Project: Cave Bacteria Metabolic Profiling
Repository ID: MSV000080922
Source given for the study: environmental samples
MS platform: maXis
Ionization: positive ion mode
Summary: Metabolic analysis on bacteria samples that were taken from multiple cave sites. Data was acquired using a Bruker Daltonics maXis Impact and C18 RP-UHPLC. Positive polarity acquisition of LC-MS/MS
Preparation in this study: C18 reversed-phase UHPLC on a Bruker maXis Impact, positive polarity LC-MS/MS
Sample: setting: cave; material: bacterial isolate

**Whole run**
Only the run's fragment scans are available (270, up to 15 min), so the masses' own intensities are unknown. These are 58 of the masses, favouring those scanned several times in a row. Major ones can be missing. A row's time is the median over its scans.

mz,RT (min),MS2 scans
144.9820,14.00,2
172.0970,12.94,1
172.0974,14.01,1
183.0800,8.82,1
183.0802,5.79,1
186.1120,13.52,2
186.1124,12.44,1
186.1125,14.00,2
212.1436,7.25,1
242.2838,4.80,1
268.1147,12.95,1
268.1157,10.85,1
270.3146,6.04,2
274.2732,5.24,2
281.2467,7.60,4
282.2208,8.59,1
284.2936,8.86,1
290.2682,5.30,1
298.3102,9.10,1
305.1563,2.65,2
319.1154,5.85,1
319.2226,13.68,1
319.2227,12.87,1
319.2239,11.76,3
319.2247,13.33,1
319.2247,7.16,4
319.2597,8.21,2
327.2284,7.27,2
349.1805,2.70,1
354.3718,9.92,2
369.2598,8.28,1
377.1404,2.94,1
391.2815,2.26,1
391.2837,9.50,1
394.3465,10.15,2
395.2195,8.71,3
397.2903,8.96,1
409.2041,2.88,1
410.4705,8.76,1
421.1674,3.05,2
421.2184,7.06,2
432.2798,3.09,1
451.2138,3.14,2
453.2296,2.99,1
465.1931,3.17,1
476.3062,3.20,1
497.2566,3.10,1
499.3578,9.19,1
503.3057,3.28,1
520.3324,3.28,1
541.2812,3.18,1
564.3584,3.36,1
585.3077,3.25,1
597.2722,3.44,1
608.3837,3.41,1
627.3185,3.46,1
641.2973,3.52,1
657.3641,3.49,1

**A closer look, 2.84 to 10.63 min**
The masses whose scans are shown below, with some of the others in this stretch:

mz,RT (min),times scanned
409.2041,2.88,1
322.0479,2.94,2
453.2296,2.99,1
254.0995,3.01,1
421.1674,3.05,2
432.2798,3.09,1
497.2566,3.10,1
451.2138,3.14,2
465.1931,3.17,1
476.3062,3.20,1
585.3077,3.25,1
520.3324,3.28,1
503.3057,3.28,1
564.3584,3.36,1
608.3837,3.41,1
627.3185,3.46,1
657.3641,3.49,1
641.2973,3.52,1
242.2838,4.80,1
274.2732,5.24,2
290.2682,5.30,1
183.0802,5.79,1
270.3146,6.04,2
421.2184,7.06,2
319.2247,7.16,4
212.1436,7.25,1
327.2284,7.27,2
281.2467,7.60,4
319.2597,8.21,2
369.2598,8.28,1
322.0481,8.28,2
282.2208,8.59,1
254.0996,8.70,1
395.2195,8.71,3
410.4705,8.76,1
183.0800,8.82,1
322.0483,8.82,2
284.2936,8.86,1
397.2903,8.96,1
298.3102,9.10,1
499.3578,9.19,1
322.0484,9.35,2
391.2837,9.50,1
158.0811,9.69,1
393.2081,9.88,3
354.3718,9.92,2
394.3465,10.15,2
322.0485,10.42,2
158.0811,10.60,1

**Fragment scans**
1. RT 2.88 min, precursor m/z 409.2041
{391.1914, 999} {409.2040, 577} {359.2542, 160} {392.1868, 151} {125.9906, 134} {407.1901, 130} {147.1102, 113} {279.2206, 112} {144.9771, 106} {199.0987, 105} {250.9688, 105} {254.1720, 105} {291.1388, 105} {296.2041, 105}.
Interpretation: Precursor loses H2O to 391.1914. Ranked ion formulas (unconfirmed): C17H30N4NaO6+, score 0.10.

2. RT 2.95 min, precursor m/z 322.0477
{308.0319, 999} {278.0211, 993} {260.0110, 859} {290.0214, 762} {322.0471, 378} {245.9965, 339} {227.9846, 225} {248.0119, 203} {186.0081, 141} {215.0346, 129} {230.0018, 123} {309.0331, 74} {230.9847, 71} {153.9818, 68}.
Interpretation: Precursor loses CH4O to 290.0214. Ranked ion formulas (unconfirmed): C13H12N3O5S+, score 0.16.

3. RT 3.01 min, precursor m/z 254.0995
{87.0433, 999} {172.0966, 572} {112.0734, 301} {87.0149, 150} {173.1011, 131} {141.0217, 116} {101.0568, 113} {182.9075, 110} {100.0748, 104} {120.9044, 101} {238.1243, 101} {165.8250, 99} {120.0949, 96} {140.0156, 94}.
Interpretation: Ion formula probably C10H17NNaO5+.
Assigned peaks: m/z 87.0433 C4H7O2+; m/z 100.0748 C5H10NO+; m/z 112.0734 C4H11NNaO+; m/z 172.0966 C8H14NO3+
Structure candidates for C10H17NO5 [M+Na]+, most likely first: 2-[acetyl(2-acetyloxyethyl)amino]ethyl acetate, CC(=O)OCCN(CCOC(C)=O)C(C)=O: 0.38; other: 0.62

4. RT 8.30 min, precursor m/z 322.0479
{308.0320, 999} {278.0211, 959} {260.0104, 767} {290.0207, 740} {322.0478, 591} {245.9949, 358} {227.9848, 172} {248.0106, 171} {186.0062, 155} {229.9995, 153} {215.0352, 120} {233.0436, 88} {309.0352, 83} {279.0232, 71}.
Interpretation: Precursor loses CH4O to 290.0207. Ranked ion formulas (unconfirmed): C13H12N3O5S+, score 0.39; C15H13ClNO5+, score 0.09.

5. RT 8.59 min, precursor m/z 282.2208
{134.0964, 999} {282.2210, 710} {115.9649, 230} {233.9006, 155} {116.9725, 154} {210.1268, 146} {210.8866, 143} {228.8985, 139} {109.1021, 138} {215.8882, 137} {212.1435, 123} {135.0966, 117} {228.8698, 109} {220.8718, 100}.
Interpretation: Tentatively DBDPA, CC(C)(C)c1ccc(Nc2ccc(C(C)(C)C)cc2)cc1 or a related isomer (C20H27N, [M+H]+). This scan alone may not settle the call.
Assigned peaks: m/z 109.1021 C8H13+; m/z 134.0964 C9H12N+; m/z 210.1268 C15H16N+; m/z 212.1435 C15H18N+; m/z 282.2210 C20H28N+ precursor
Structure candidates for C20H27N [M+H]+, most likely first: DBDPA, CC(C)(C)c1ccc(Nc2ccc(C(C)(C)C)cc2)cc1: 0.42; N-phenyl-4-(2,4,4-trimethylpentan-2-yl)aniline, CC(C)(C)CC(C)(C)c1ccc(Nc2ccccc2)cc1: 0.10; other: 0.48

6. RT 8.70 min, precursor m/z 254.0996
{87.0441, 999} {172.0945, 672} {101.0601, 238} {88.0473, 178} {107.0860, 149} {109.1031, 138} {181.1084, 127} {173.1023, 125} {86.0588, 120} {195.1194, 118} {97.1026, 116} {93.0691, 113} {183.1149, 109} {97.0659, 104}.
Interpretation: Ion formula probably C10H17NNaO5+.
Assigned peaks: m/z 86.0588 C4H8NO+; m/z 87.0441 C4H7O2+; m/z 97.0659 C6H9O+; m/z 97.1026 C7H13+; m/z 101.0601 C5H9O2+; m/z 107.0860 C8H11+; m/z 109.1031 C8H13+; m/z 172.0945 C6H15NNaO3+
Structure candidates for C10H17NO5 [M+Na]+, most likely first: 2-[acetyl(2-acetyloxyethyl)amino]ethyl acetate, CC(=O)OCCN(CCOC(C)=O)C(C)=O: 0.38; other: 0.62

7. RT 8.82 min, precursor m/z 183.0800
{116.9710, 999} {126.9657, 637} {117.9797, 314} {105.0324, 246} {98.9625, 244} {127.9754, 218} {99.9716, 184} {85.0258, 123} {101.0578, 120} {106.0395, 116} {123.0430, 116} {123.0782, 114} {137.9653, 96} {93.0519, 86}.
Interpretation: Precursor loses C6H6 to 105.0324.

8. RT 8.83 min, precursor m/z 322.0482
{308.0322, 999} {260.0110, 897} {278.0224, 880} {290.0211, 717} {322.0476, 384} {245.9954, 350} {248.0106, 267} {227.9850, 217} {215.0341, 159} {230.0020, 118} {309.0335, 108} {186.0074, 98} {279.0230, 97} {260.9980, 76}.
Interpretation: Precursor loses CH4O to 290.0211. Ranked ion formulas (unconfirmed): C13H12N3O5S+, score 0.46.

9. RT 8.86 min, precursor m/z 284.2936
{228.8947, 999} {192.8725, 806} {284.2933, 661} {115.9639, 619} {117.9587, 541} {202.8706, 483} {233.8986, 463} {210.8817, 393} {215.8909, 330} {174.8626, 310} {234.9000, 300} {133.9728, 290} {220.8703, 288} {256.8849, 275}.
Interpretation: Ion formula probably C18H38NO+. This scan alone may not settle the call. Some main peaks are unassigned, so the spectrum may be mixed.

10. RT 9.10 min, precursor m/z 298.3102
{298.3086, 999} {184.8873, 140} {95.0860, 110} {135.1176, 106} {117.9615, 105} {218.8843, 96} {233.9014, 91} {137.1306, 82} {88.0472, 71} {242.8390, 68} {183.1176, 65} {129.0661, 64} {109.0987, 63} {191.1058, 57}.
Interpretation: Ion formula probably C19H40NO+.

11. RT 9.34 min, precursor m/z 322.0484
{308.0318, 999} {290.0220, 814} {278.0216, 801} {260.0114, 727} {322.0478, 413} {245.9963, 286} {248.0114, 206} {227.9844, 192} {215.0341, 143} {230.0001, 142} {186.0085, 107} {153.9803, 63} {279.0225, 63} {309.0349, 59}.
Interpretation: Precursor loses CH4O to 290.0220. Ranked ion formulas (unconfirmed): C13H12N3O5S+, score 0.59. The first would be C13H11N3O5S as [M+H]+. If C13H12N3O5S+: assigned product ions: 308.0318 C12H10N3O5S+, 290.0220 C12H8N3O4S+, 278.0216 C11H8N3O4S+, 260.0114 C11H6N3O3S+, 248.0114 C10H6N3O3S+, 215.0341 C12H7O4+, 153.9803 C2H4NO5S+.

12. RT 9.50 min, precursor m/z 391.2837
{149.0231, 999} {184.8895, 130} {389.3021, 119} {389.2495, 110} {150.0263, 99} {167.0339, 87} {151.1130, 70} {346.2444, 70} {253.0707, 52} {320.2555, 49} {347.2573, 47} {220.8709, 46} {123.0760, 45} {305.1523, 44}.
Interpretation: Ion C24H39O4+, likely [M+H]+ of C24H38O4; structure open. Class: Benzene and substituted derivatives.
Assigned peaks: m/z 149.0231 C8H5O3+; m/z 151.1130 C10H15O+; m/z 167.0339 C8H7O4+; m/z 347.2573 C22H35O3+
Structure candidates for C24H38O4 [M+H]+, most likely first: 2-(8-butyldodecoxycarbonyl)benzoic acid, CCCCC(CCCC)CCCCCCCOC(=O)c1ccccc1C(=O)O: 0.09; 2-hexadecoxycarbonylbenzoic acid, CCCCCCCCCCCCCCCCOC(=O)c1ccccc1C(=O)O: 0.05; Dioctyl Phthalate, CCCCCCCCOC(=O)c1ccccc1C(=O)OCCCCCCCC: 0.04; other: 0.82

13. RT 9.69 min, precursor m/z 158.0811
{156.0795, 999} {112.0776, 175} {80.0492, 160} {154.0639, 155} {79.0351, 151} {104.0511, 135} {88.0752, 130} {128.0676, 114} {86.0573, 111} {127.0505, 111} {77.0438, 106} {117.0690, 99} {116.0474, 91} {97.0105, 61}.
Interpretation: Ion formula probably C7H12NO3+. Some main peaks are unassigned, so the spectrum may be mixed.

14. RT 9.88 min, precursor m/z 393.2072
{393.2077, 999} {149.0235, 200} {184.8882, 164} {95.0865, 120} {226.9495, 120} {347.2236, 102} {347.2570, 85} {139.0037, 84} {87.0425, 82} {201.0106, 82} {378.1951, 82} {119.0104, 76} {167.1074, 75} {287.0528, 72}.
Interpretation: Small ions: 95.0865 C7H11+, 87.0425 C4H7O2+.

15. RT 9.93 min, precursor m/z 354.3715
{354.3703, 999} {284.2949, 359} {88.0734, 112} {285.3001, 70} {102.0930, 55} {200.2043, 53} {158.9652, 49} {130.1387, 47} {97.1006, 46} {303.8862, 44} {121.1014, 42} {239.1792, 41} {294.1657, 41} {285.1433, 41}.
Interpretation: Ion C23H48NO+, likely [M+H]+ of C23H47NO; structure open.

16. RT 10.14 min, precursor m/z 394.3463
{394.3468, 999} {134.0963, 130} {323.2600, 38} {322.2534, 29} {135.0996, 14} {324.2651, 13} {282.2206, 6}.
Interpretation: Likely DODPA, CC(C)(C)CC(C)(C)c1ccc(Nc2ccc(C(C)(C)CC(C)(C)C)cc2)cc1 (C28H43N, [M+H]+). Class: Benzene and substituted derivatives.
Assigned peaks: m/z 134.0963 C9H12N+; m/z 282.2206 C20H28N+ (piece *c1ccc(Nc2ccc(C(C)(C)CC(C)(C)C)cc2)cc1); m/z 322.2534 C23H32N+ (piece *C(C)(C)c1ccc(Nc2ccc(C(C)(C)CC(C)(C)C)cc2)cc1); m/z 394.3468 C28H44N+ precursor
Structure candidates for C28H43N [M+H]+, most likely first: DODPA, CC(C)(C)CC(C)(C)c1ccc(Nc2ccc(C(C)(C)CC(C)(C)C)cc2)cc1: 0.71; CCCCCC(C)(C)c1ccc(Nc2ccc(C(C)(C)CCCCC)cc2)cc1: 0.12; CCC(C)(C)C(C)(C)c1ccc(Nc2ccc(C(C)(C)C(C)(C)CC)cc2)cc1: 0.04; other: 0.13

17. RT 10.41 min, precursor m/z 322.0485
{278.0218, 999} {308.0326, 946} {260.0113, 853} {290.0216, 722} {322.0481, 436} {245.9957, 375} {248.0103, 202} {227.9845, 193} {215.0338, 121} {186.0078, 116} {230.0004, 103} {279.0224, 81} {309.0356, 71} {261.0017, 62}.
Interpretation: Precursor loses CH4O to 290.0216. Ranked ion formulas (unconfirmed): C13H12N3O5S+, score 0.60. The first would be C13H11N3O5S as [M+H]+. If C13H12N3O5S+: fragments: 308.0326 C12H10N3O5S+, 290.0216 C12H8N3O4S+, 278.0218 C11H8N3O4S+, 260.0113 C11H6N3O3S+, 248.0103 C10H6N3O3S+, 215.0338 C12H7O4+.

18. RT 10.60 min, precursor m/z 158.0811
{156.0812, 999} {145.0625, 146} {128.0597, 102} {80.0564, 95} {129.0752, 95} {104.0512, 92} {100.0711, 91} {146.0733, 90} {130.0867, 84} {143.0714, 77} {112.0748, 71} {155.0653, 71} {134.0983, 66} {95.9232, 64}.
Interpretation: Ion formula probably C7H12NO3+. This scan alone may not settle the call. Some main peaks are unassigned, so the spectrum may be mixed.

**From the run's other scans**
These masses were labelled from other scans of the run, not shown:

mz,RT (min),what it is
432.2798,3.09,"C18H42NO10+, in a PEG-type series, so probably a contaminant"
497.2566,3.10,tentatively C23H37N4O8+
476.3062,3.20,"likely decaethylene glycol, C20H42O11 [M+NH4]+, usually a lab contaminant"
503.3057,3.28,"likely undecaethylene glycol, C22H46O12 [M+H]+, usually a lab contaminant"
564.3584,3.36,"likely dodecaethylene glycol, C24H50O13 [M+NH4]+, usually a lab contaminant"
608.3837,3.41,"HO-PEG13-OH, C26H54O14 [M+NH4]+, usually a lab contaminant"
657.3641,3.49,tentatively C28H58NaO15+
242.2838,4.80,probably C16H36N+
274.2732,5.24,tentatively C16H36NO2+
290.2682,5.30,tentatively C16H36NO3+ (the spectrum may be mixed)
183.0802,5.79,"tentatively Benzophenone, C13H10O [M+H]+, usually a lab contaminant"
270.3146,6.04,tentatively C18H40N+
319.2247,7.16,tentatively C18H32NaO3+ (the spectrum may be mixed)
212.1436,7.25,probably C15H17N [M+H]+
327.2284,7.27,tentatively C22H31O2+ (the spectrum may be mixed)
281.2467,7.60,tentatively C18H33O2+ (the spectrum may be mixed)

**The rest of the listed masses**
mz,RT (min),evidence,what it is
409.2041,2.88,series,"likely a PEG-type polymer or detergent, in a series with steps of C2H4O"
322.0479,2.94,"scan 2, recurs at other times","not assigned (perhaps background, or a peak's tail)"
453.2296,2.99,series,"likely a PEG-type polymer or detergent, in a series with steps of C2H4O"
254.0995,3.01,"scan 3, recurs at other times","tentatively C10H17NNaO5+ (perhaps background, or a peak's tail)"
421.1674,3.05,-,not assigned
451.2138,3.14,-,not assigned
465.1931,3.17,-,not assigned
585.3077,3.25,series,"likely a PEG-type polymer or detergent, in a series with steps of C2H4O"
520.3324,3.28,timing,"probably [M+NH4]+ of the molecule that gives 503.3057 (likely undecaethylene glycol), usually a lab contaminant"
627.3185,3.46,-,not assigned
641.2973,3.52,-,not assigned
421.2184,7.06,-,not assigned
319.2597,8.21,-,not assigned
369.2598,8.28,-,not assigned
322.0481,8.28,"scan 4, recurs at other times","not assigned (perhaps background, or a peak's tail)"
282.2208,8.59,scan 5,"tentatively DBDPA or an isomer, C20H27N [M+H]+, usually a lab contaminant"
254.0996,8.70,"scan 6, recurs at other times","tentatively C10H17NNaO5+ (perhaps background, or a peak's tail)"
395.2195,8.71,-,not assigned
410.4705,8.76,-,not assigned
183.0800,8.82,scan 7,not assigned
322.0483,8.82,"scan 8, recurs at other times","not assigned (perhaps background, or a peak's tail)"
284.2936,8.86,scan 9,tentatively C18H38NO+ (the spectrum may be mixed)
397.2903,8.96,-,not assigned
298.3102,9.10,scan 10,tentatively C19H40NO+
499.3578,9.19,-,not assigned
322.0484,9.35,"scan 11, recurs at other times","not assigned (perhaps background, or a peak's tail)"
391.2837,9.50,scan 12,probably C24H38O4 [M+H]+
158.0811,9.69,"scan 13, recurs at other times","tentatively C7H12NO3+ (the spectrum may be mixed) (perhaps background, or a peak's tail)"
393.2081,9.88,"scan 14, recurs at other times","not assigned (perhaps background, or a peak's tail)"
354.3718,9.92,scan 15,probably C23H47NO [M+H]+
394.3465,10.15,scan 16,"likely DODPA, C28H43N [M+H]+, usually a lab contaminant"
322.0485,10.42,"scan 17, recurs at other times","not assigned (perhaps background, or a peak's tail)"
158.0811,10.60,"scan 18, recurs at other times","tentatively C7H12NO3+ (the spectrum may be mixed) (perhaps background, or a peak's tail)"

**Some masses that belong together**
- At 3.28 min, 2 masses probably come from one molecule, likely undecaethylene glycol (C22H46O12), usually a lab contaminant: 503.3057 [M+H]+ and 520.3324 [M+NH4]+.